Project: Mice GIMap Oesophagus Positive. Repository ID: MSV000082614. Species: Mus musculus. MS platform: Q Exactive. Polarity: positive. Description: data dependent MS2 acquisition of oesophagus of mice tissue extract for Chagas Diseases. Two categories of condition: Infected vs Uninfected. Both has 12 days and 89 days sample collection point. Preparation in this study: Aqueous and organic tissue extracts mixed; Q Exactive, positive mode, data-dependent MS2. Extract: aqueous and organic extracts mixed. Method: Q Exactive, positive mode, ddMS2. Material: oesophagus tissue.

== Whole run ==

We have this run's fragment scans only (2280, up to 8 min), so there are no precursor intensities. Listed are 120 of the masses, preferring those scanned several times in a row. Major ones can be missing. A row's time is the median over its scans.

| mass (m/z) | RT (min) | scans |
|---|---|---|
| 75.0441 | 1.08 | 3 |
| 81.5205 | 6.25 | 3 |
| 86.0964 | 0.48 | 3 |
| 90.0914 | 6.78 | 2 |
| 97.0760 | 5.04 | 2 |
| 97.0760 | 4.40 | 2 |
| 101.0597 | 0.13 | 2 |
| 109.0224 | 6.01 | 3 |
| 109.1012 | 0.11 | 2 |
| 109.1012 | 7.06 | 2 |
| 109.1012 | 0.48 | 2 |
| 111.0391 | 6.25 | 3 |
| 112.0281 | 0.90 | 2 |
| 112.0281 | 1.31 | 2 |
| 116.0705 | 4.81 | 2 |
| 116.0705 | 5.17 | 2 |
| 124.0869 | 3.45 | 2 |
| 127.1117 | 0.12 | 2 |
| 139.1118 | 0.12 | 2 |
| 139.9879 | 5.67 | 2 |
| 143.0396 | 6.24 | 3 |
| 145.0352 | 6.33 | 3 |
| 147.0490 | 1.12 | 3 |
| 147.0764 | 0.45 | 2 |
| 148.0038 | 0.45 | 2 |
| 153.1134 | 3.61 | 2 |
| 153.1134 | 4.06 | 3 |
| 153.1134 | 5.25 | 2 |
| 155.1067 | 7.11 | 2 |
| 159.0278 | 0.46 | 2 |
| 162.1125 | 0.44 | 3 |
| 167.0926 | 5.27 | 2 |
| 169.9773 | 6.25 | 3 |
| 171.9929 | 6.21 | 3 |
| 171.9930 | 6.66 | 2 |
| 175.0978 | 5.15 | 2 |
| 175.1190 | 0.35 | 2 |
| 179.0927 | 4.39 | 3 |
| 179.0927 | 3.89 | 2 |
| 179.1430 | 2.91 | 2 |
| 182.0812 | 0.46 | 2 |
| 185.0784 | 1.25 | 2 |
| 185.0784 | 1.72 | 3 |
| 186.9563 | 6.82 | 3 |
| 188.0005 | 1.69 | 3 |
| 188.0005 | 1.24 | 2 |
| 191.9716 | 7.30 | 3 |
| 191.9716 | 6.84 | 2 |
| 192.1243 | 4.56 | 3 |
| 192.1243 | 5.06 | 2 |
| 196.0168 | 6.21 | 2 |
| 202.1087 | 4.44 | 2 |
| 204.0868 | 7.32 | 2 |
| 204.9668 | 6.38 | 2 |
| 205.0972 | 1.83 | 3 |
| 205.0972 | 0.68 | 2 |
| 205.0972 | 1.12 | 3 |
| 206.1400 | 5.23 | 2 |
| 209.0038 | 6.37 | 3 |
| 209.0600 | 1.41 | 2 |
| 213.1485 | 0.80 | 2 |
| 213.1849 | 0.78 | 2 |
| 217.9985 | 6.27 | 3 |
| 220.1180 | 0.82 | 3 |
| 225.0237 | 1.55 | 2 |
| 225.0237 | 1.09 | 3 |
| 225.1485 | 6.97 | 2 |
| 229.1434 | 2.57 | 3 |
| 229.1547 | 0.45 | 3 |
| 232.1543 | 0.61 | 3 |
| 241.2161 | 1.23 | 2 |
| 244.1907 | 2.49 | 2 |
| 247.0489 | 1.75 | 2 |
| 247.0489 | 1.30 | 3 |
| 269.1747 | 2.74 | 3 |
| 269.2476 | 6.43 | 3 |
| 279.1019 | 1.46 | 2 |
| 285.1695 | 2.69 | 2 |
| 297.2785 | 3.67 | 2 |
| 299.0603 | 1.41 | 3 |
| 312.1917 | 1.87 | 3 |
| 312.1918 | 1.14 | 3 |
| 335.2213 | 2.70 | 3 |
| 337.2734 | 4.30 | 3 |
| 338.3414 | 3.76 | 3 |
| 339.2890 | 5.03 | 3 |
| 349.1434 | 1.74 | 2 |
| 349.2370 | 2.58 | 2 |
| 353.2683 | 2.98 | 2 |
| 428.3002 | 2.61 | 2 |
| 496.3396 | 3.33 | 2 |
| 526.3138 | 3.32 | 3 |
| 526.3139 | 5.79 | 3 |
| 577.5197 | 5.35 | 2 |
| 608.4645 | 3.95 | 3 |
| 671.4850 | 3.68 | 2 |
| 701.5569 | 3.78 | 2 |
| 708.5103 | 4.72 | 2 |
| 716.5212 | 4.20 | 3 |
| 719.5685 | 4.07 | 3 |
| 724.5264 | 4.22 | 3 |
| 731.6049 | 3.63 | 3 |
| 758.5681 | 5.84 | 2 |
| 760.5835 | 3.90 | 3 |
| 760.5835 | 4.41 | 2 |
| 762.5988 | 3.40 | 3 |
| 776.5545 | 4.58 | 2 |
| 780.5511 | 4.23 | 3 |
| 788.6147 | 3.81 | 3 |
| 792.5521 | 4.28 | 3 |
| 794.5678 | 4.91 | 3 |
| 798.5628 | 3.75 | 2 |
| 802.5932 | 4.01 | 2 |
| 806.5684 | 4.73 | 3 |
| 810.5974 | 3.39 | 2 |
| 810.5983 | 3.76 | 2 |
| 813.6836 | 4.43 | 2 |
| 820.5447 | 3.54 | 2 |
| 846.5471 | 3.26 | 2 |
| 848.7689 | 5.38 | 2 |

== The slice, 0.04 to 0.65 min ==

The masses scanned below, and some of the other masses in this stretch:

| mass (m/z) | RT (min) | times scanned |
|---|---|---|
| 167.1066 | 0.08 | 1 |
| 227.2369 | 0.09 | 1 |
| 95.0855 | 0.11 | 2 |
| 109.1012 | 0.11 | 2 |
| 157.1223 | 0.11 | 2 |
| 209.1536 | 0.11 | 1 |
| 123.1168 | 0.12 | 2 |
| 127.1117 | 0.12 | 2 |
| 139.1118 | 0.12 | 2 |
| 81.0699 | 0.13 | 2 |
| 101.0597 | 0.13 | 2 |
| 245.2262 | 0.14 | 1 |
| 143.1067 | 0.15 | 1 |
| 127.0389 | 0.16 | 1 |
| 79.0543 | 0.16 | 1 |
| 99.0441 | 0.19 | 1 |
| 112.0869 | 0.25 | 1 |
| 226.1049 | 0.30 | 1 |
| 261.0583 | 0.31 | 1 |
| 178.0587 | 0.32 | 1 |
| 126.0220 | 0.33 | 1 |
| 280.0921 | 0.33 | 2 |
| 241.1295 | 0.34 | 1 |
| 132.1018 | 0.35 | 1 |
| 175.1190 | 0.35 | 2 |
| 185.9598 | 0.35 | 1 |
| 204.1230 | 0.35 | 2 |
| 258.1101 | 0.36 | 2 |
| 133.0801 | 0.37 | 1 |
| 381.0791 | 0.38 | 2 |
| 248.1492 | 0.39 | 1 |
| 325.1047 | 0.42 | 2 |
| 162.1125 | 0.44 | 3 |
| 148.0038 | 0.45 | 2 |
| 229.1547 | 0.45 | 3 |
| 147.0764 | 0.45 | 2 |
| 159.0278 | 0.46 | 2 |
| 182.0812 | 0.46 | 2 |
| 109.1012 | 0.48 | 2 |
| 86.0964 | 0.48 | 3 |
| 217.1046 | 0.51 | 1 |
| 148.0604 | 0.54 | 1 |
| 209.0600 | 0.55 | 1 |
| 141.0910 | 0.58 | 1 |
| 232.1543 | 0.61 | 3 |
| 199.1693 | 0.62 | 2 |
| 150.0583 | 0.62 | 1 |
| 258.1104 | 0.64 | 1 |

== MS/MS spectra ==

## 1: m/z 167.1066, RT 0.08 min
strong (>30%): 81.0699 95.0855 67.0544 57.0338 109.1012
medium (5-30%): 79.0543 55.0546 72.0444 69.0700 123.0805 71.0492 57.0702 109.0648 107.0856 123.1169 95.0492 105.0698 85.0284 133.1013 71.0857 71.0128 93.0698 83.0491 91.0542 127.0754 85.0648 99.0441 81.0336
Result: Ion formula C10H15O2+; adduct and structure open.
Assigned peaks:
  m/z 55.0546 C4H7+
  m/z 57.0338 C3H5O+
  m/z 57.0702 C4H9+
  m/z 67.0544 C5H7+
  m/z 69.0700 C5H9+ (C5H6O2 lost)
  m/z 71.0128 C3H3O2+ (C7H12 lost)
  m/z 71.0492 C4H7O+ (C6H8O lost)
  m/z 71.0857 C5H11+ (C5H4O2 lost)
  m/z 79.0543 C6H7+ (C4H8O2 lost)
  m/z 81.0336 C5H5O+ (C5H10O lost)
  m/z 81.0699 C6H9+ (C4H6O2 lost)
  m/z 83.0491 C5H7O+ (C5H8O lost)
  m/z 85.0284 C4H5O2+ (C6H10 lost)
  m/z 85.0648 C5H9O+ (C5H6O lost)
  m/z 91.0542 C7H7+ (C3H8O2 lost)
  m/z 93.0698 C7H9+ (C3H6O2 lost)
  m/z 95.0492 C6H7O+ (C4H8O lost)
  m/z 95.0855 C7H11+ (C3H4O2 lost)
  m/z 99.0441 C5H7O2+ (C5H8 lost)
  m/z 105.0698 C8H9+ (C2H6O2 lost)
  m/z 107.0856 C8H11+ (C2H4O2 lost)
  m/z 109.0648 C7H9O+ (C3H6O lost)
  m/z 109.1012 C8H13+ (C2H2O2 lost)
  m/z 123.0805 C8H11O+ (C2H4O lost)
  m/z 123.1169 C9H15+ (CO2 lost)
  m/z 127.0754 C7H11O2+ (C3H4 lost)

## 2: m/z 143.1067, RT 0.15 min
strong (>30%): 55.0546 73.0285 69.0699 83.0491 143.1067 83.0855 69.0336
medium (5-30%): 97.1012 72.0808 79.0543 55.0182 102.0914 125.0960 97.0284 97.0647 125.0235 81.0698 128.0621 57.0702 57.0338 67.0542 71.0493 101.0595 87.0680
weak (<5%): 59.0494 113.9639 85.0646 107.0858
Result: Ion formula C8H15O2+; adduct and structure open. Likely class: Lactones.
Assigned peaks:
  m/z 55.0182 C3H3O+ (C5H12O lost)
  m/z 55.0546 C4H7+ (C4H8O2 lost)
  m/z 57.0338 C3H5O+ (C5H10O lost)
  m/z 57.0702 C4H9+ (C4H6O2 lost)
  m/z 59.0494 C3H7O+ (C5H8O lost)
  m/z 67.0542 C5H7+ (C3H8O2 lost)
  m/z 69.0336 C4H5O+ (C4H10O lost)
  m/z 69.0699 C5H9+ (C3H6O2 lost)
  m/z 71.0493 C4H7O+ (C4H8O lost)
  m/z 73.0285 C3H5O2+ (C5H10 lost)
  m/z 79.0543 C6H7+
  m/z 81.0698 C6H9+ (C2H6O2 lost)
  m/z 83.0491 C5H7O+ (C3H8O lost)
  m/z 83.0855 C6H11+ (C2H4O2 lost)
  m/z 85.0646 C5H9O+ (C3H6O lost)
  m/z 97.0647 C6H9O+ (C2H6O lost)
  m/z 97.1012 C7H13+ (CH2O2 lost)
  m/z 101.0595 C5H9O2+ (C3H6 lost)
  m/z 107.0858 C8H11+ (2 H2O lost)
  m/z 125.0960 C8H13O+ (H2O lost)
  m/z 143.1067 precursor

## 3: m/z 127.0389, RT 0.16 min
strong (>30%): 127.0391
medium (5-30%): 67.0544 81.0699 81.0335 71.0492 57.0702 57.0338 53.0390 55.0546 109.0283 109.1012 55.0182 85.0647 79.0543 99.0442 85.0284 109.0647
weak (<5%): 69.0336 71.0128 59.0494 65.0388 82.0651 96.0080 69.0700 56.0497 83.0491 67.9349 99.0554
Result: Ion formula C6H7O3+; adduct and structure open.
Assigned peaks:
  m/z 53.0390 C4H5+ (C2H2O3 lost)
  m/z 55.0182 C3H3O+ (C3H4O2 lost)
  m/z 55.0546 C4H7+ (C2O3 lost)
  m/z 57.0338 C3H5O+ (C3H2O2 lost)
  m/z 65.0388 C5H5+ (CH2O3 lost)
  m/z 69.0336 C4H5O+ (C2H2O2 lost)
  m/z 71.0128 C3H3O2+ (C3H4O lost)
  m/z 71.0492 C4H7O+ (C2O2 lost)
  m/z 81.0335 C5H5O+ (CH2O2 lost)
  m/z 83.0491 C5H7O+ (CO2 lost)
  m/z 85.0284 C4H5O2+ (C2H2O lost)
  m/z 99.0442 C5H7O2+ (CO lost)
  m/z 109.0283 C6H5O2+ (H2O lost)
  m/z 127.0391 precursor

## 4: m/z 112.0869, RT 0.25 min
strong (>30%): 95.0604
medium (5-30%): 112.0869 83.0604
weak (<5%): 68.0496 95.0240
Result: Histamine, NCCc1c[nH]cn1; C5H9N3, [M+H]+. No standard was run. Likely class: Organonitrogen compounds.
Assigned peaks:
  m/z 68.0496 C4H6N+ (CH4N2 lost)
  m/z 83.0604 C4H7N2+ (CH3N lost)
  m/z 95.0604 C5H7N2+ (NH3 lost)
  m/z 112.0869 precursor
Structure candidates for C5H9N3 [M+H]+, most likely first:
  97% Histamine, NCCc1c[nH]cn1
  3% something else

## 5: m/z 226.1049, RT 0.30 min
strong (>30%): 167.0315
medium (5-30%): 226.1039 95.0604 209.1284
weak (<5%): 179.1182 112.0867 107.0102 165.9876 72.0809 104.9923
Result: Likely Acetylcarnitine, CC(=O)OC(CC(=O)O)C[N+](C)(C)C (C9H17NO4, [M+Na]+).
Assigned peaks:
  m/z 167.0315 C6H8NaO4+ (C3H9N lost)
  m/z 226.1039 precursor
Structure candidates for C9H18NO4 [M+Na]+, most likely first:
  85% Acetylcarnitine, CC(=O)OC(CC(=O)O)C[N+](C)(C)C
  15% something else

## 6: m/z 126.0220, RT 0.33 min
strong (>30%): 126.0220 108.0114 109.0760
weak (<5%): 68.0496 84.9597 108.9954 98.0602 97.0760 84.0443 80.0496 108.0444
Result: Taurine, NCCS(=O)(=O)O; C2H7NO3S, [M+H]+. No standard was run.
Assigned peaks:
  m/z 108.0114 C2H6NO2S+ (H2O lost)
  m/z 108.9954 C2H5O3S+ (NH3 lost)
  m/z 126.0220 precursor
Structure candidates for C2H7NO3S [M+H]+, most likely first:
  97% Taurine, NCCS(=O)(=O)O
  3% something else

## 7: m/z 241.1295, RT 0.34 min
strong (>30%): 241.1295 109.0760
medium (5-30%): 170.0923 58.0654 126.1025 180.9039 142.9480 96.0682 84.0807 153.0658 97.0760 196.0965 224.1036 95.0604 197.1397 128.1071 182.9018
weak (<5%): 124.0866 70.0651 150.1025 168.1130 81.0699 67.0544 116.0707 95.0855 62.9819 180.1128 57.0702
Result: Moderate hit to Anserine, Cn1cncc1CC(NC(=O)CCN)C(=O)O; C10H16N4O3 as [M+H]+. The formula is firmer than the structure.
Assigned peaks:
  m/z 58.0654 C3H8N+
  m/z 95.0604 C5H7N2+
  m/z 97.0760 C5H9N2+
  m/z 109.0760 C6H9N2+
  m/z 124.0866 C6H10N3+
  m/z 126.1025 C6H12N3+
  m/z 150.1025 C8H12N3+ (C2H5NO3 lost)
  m/z 153.0658 C7H9N2O2+ (C3H8N2O lost)
  m/z 168.1130 C8H14N3O+ (C2H3NO2 lost)
  m/z 170.0923 C7H12N3O2+ (C3H5NO lost)
  m/z 180.1128 C9H14N3O+ (CH3NO2 lost)
  m/z 197.1397 C9H17N4O+ (CO2 lost)
  m/z 224.1036 C10H14N3O3+ (NH3 lost)
  m/z 241.1295 precursor

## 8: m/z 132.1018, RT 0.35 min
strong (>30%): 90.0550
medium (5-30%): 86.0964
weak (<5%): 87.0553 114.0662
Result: C6H14NO2+; most likely C6H13NO2 as [M+H]+. No structure assigned. Likely class: Carboxylic acids and derivatives.
Assigned peaks:
  m/z 86.0964 C5H12N+ (CH2O2 lost)
  m/z 90.0550 C3H8NO2+ (C3H6 lost)
Structure candidates for C6H13NO2 [M+H]+, most likely first:
  6% 2-(propan-2-ylamino)propanoic acid, CC(C)NC(C)C(=O)O
  5% Leucine, CC(C)CC(N)C(=O)O
  89% something else

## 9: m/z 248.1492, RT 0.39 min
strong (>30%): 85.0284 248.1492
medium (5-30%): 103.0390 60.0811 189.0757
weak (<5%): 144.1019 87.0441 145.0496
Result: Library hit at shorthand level: CAR 4:0;O | C11H21NO5 | [M+H]+. The places of the oxygens and of any double bond are not determined. (acylcarnitine).
Assigned peaks:
  m/z 60.0811 C3H10N+
  m/z 85.0284 C4H5O2+
  m/z 103.0390 C4H7O3+
  m/z 144.1019 C7H14NO2+
  m/z 189.0757 C8H13O5+ (C3H9N lost)
  m/z 248.1492 precursor

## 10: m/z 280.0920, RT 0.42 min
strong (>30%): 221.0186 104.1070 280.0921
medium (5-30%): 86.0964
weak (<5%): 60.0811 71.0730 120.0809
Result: C8H20NO6P, seen as [M+Na]+. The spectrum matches Glycero-3-phosphocholine, C[N+](C)(C)CCOP(=O)([O-])OCC(O)CO (MSI level 2). Class: Lipids and lipid-like molecules / Glycerophospholipids.
Assigned peaks:
  m/z 60.0811 C3H10N+ protonated trimethylamine
  m/z 86.0964 C5H12N+
  m/z 104.1070 C5H14NO+ choline
  m/z 221.0186 C5H11NaO6P+ (C3H9N lost)
  m/z 280.0921 precursor

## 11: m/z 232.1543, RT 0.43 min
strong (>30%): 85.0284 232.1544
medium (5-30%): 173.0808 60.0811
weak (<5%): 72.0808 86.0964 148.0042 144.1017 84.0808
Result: Level 3: CAR 4:0 | C11H21NO4 | [M+H]+. The spectrum gives chain length, not branching or attachment site.
Assigned peaks:
  m/z 60.0811 C3H10N+
  m/z 85.0284 C4H5O2+
  m/z 173.0808 C8H13O4+ (C3H9N lost)
  m/z 232.1544 precursor

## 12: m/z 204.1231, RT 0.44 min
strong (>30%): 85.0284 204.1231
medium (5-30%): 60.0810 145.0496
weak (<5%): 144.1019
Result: Comes out with scan 5, and together they fit one molecule, C9H17NO4, as [M+Na]+ there and [M+H]+ here. That would make the ion C9H18NO4+.
Assigned peaks:
  m/z 60.0810 C3H10N+
  m/z 85.0284 C4H5O2+
  m/z 145.0496 C6H9O4+ (C3H9N lost)
  m/z 204.1231 precursor

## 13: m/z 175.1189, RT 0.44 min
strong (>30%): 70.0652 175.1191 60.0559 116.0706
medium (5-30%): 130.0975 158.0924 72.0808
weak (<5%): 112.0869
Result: Level 2: Arginine | C6H14N4O2 | [M+H]+ | N=C(N)NCCCC(N)C(=O)O. (Carboxylic acids and derivatives).
Assigned peaks:
  m/z 70.0652 C4H8N+
  m/z 72.0808 C4H10N+
  m/z 112.0869 C5H10N3+ (CH5NO2 lost)
  m/z 116.0706 C5H10NO2+ (CH5N3 lost)
  m/z 130.0975 C5H12N3O+ (CH3NO lost)
  m/z 158.0924 C6H12N3O2+ (NH3 lost)
  m/z 175.1191 precursor

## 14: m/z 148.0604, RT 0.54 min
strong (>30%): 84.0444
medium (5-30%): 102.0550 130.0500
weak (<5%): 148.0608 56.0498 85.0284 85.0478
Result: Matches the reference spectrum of glutamic acid. Formula C5H9NO4, ion [M+H]+, structure NC(CCC(=O)O)C(=O)O. (Organic acids and derivatives / Carboxylic acids and derivatives).
Assigned peaks:
  m/z 56.0498 C3H6N+ (C2H4O4 lost)
  m/z 84.0444 C4H6NO+ (CH2O2 + H2O lost)
  m/z 85.0284 C4H5O2+ (CH5NO2 lost)
  m/z 102.0550 C4H8NO2+ (CH2O2 lost)
  m/z 130.0500 C5H8NO3+ (H2O lost)
  m/z 148.0608 precursor

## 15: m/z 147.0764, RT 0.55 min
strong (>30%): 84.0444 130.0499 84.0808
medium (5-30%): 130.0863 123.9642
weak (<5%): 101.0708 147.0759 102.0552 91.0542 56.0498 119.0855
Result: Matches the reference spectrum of Glutamine. Formula C5H10N2O3, ion [M+H]+, structure N=C(O)CCC(N)C(=O)O.
Assigned peaks:
  m/z 56.0498 C3H6N+ (C2H5NO3 lost)
  m/z 84.0444 C4H6NO+ (CH5NO2 lost)
  m/z 101.0708 C4H9N2O+ (CH2O2 lost)
  m/z 102.0552 C4H8NO2+ (CH3NO lost)
  m/z 130.0499 C5H8NO3+ (NH3 lost)
  m/z 147.0759 precursor

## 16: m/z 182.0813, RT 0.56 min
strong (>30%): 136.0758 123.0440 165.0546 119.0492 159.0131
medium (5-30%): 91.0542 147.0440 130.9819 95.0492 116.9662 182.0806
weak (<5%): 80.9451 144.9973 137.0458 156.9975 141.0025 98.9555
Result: Ion formula C9H12NO3+; adduct and structure open. Likely class: Carboxylic acids and derivatives.
Assigned peaks:
  m/z 91.0542 C7H7+ (C2H5NO3 lost)
  m/z 95.0492 C6H7O+ (C3H5NO2 lost)
  m/z 119.0492 C8H7O+ (CH5NO2 lost)
  m/z 123.0440 C7H7O2+ (C2H5NO lost)
  m/z 136.0758 C8H10NO+ (CH2O2 lost)
  m/z 147.0440 C9H7O2+ (H2O + NH3 lost)
  m/z 165.0546 C9H9O3+ (NH3 lost)
  m/z 182.0806 precursor

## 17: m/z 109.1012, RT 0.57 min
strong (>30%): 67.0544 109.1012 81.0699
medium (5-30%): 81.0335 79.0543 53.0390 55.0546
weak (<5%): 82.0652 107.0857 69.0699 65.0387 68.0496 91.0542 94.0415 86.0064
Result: Ion formula C8H13+; adduct and structure open.
Assigned peaks:
  m/z 53.0390 C4H5+ (C4H8 lost)
  m/z 55.0546 C4H7+ (C4H6 lost)
  m/z 67.0544 C5H7+ (C3H6 lost)
  m/z 79.0543 C6H7+ (C2H6 lost)
  m/z 81.0699 C6H9+ (C2H4 lost)
  m/z 109.1012 precursor

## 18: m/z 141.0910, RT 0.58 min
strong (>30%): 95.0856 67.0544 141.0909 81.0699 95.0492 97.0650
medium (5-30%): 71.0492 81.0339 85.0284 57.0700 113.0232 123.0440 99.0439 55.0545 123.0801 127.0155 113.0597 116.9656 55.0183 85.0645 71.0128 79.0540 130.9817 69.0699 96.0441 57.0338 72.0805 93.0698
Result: Ion formula C8H13O2+; adduct and structure open.
Assigned peaks:
  m/z 55.0183 C3H3O+ (C5H10O lost)
  m/z 55.0545 C4H7+ (C4H6O2 lost)
  m/z 57.0338 C3H5O+ (C5H8O lost)
  m/z 57.0700 C4H9+ (C4H4O2 lost)
  m/z 67.0544 C5H7+ (C3H6O2 lost)
  m/z 69.0699 C5H9+ (C3H4O2 lost)
  m/z 71.0128 C3H3O2+ (C5H10 lost)
  m/z 71.0492 C4H7O+ (C4H6O lost)
  m/z 79.0540 C6H7+ (C2H6O2 lost)
  m/z 81.0339 C5H5O+ (C3H8O lost)
  m/z 81.0699 C6H9+ (C2H4O2 lost)
  m/z 85.0284 C4H5O2+ (C4H8 lost)
  m/z 85.0645 C5H9O+ (C3H4O lost)
  m/z 93.0698 C7H9+ (CH4O2 lost)
  m/z 95.0492 C6H7O+ (C2H6O lost)
  m/z 95.0856 C7H11+ (CH2O2 lost)
  m/z 97.0650 C6H9O+ (C2H4O lost)
  m/z 99.0439 C5H7O2+ (C3H6 lost)
  m/z 113.0597 C6H9O2+ (C2H4 lost)
  m/z 123.0801 C8H11O+ (H2O lost)
  m/z 141.0909 precursor

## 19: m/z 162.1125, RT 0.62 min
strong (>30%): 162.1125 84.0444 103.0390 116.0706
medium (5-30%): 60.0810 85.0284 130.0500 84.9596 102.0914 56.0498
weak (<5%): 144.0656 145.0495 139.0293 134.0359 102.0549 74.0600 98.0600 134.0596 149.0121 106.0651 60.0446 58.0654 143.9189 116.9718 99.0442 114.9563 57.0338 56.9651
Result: Ion formula C7H16NO3+; adduct and structure open. Likely class: Organonitrogen compounds.
Assigned peaks:
  m/z 56.0498 C3H6N+
  m/z 60.0810 C3H10N+
  m/z 74.0600 C3H8NO+ (C4H8O2 lost)
  m/z 84.0444 C4H6NO+
  m/z 85.0284 C4H5O2+
  m/z 98.0600 C5H8NO+
  m/z 102.0549 C4H8NO2+ (C3H8O lost)
  m/z 102.0914 C5H12NO+ (C2H4O2 lost)
  m/z 103.0390 C4H7O3+ (C3H9N lost)
  m/z 116.0706 C5H10NO2+ (C2H6O lost)
  m/z 162.1125 precursor

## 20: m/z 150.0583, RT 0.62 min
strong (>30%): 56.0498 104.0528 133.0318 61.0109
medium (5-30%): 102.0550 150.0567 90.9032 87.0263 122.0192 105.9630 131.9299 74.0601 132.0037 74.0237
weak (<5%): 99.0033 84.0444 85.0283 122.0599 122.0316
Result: Putatively Methionine (C5H11NO2S, [M+H]+): CSCCC(N)C(=O)O. (Organic acids and derivatives > Carboxylic acids and derivatives).
Assigned peaks:
  m/z 56.0498 C3H6N+ (C2H6O2S lost)
  m/z 61.0109 C2H5S+ (C3H7NO2 lost)
  m/z 74.0237 C2H4NO2+ (C3H8S lost)
  m/z 74.0601 C3H8NO+ (C2H4OS lost)
  m/z 84.0444 C4H6NO+
  m/z 85.0283 C4H5O2+
  m/z 87.0263 C4H7S+ (CH5NO2 lost)
  m/z 102.0550 C4H8NO2+ (CH4S lost)
  m/z 104.0528 C4H10NS+ (CH2O2 lost)
  m/z 133.0318 C5H9O2S+ (NH3 lost)
  m/z 150.0567 precursor

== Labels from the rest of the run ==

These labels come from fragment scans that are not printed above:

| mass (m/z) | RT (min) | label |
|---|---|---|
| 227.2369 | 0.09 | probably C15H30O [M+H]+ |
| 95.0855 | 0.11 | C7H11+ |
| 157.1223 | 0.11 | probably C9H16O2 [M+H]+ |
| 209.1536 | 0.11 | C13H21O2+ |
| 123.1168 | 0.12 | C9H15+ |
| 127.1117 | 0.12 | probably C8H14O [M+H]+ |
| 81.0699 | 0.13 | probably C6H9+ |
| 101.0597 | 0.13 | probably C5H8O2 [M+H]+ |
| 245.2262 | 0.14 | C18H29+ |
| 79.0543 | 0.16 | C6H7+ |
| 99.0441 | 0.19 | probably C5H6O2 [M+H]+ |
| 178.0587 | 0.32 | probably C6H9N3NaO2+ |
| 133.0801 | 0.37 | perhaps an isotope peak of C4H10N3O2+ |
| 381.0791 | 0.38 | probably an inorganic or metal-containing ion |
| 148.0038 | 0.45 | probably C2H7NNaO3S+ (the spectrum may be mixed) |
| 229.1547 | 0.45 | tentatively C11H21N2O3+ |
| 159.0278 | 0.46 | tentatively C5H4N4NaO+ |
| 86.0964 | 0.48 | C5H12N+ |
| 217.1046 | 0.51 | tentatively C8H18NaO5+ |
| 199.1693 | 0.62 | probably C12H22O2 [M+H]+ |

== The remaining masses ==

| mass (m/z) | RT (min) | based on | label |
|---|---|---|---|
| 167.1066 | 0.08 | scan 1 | C10H15O2+ |
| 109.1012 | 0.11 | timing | probably [M+H-H2O]+ of the molecule that gives 127.1117 (C8H14O) |
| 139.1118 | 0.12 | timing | probably [M+H-H2O]+ of the molecule that gives 157.1223 (C9H16O2) |
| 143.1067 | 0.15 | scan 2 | C8H15O2+ |
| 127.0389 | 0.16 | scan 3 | C6H7O3+ |
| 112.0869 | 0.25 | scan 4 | Histamine, C5H9N3 [M+H]+ |
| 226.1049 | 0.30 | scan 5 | likely Acetylcarnitine, C9H17NO4 [M+Na]+ |
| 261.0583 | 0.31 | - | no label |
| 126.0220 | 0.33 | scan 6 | Taurine, C2H7NO3S [M+H]+ |
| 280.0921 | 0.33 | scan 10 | putatively Glycero-3-phosphocholine, C8H20NO6P [M+Na]+ |
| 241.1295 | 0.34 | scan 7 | tentatively Anserine or an isomer, C10H16N4O3 [M+H]+ |
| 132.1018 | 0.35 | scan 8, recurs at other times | probably C6H13NO2 [M+H]+ (perhaps background, or a peak's tail) |
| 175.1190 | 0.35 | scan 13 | putatively Arginine, C6H14N4O2 [M+H]+ |
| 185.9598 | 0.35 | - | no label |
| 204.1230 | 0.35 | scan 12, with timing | probably [M+H]+ of the molecule that gives 226.1049 (likely Acetylcarnitine) |
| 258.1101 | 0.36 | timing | probably [M+H]+ of the molecule that gives 280.0921 (putatively Glycero-3-phosphocholine) |
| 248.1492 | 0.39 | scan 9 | putatively CAR 4:0;O, C11H21NO5 [M+H]+ |
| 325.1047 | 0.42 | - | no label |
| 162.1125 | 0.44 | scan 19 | C7H16NO3+ |
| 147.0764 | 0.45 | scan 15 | putatively Glutamine, C5H10N2O3 [M+H]+ |
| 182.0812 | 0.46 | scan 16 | C9H12NO3+ |
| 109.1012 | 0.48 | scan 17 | C8H13+ |
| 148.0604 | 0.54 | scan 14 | putatively glutamic acid, C5H9NO4 [M+H]+ |
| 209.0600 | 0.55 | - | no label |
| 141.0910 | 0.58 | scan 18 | C8H13O2+ |
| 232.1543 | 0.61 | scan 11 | CAR 4:0, C11H21NO4 [M+H]+ |
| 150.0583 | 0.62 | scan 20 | putatively Methionine, C5H11NO2S [M+H]+ |
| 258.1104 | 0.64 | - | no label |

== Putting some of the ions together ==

- At 0.11 min, 2 masses probably come from one molecule, C9H16O2: 157.1223 [M+H]+ and 139.1118 [M+H-H2O]+.
- At 0.12 min, 2 masses probably come from one molecule, C8H14O: 127.1117 [M+H]+ and 109.1012 [M+H-H2O]+.
- At 0.30 min, 2 masses probably come from one molecule, likely Acetylcarnitine (C9H17NO4): 226.1049 [M+Na]+ and 204.1230 [M+H]+.
- At 0.33 min, 2 masses probably come from one molecule, putatively Glycero-3-phosphocholine (C8H20NO6P): 280.0921 [M+Na]+ and 258.1101 [M+H]+.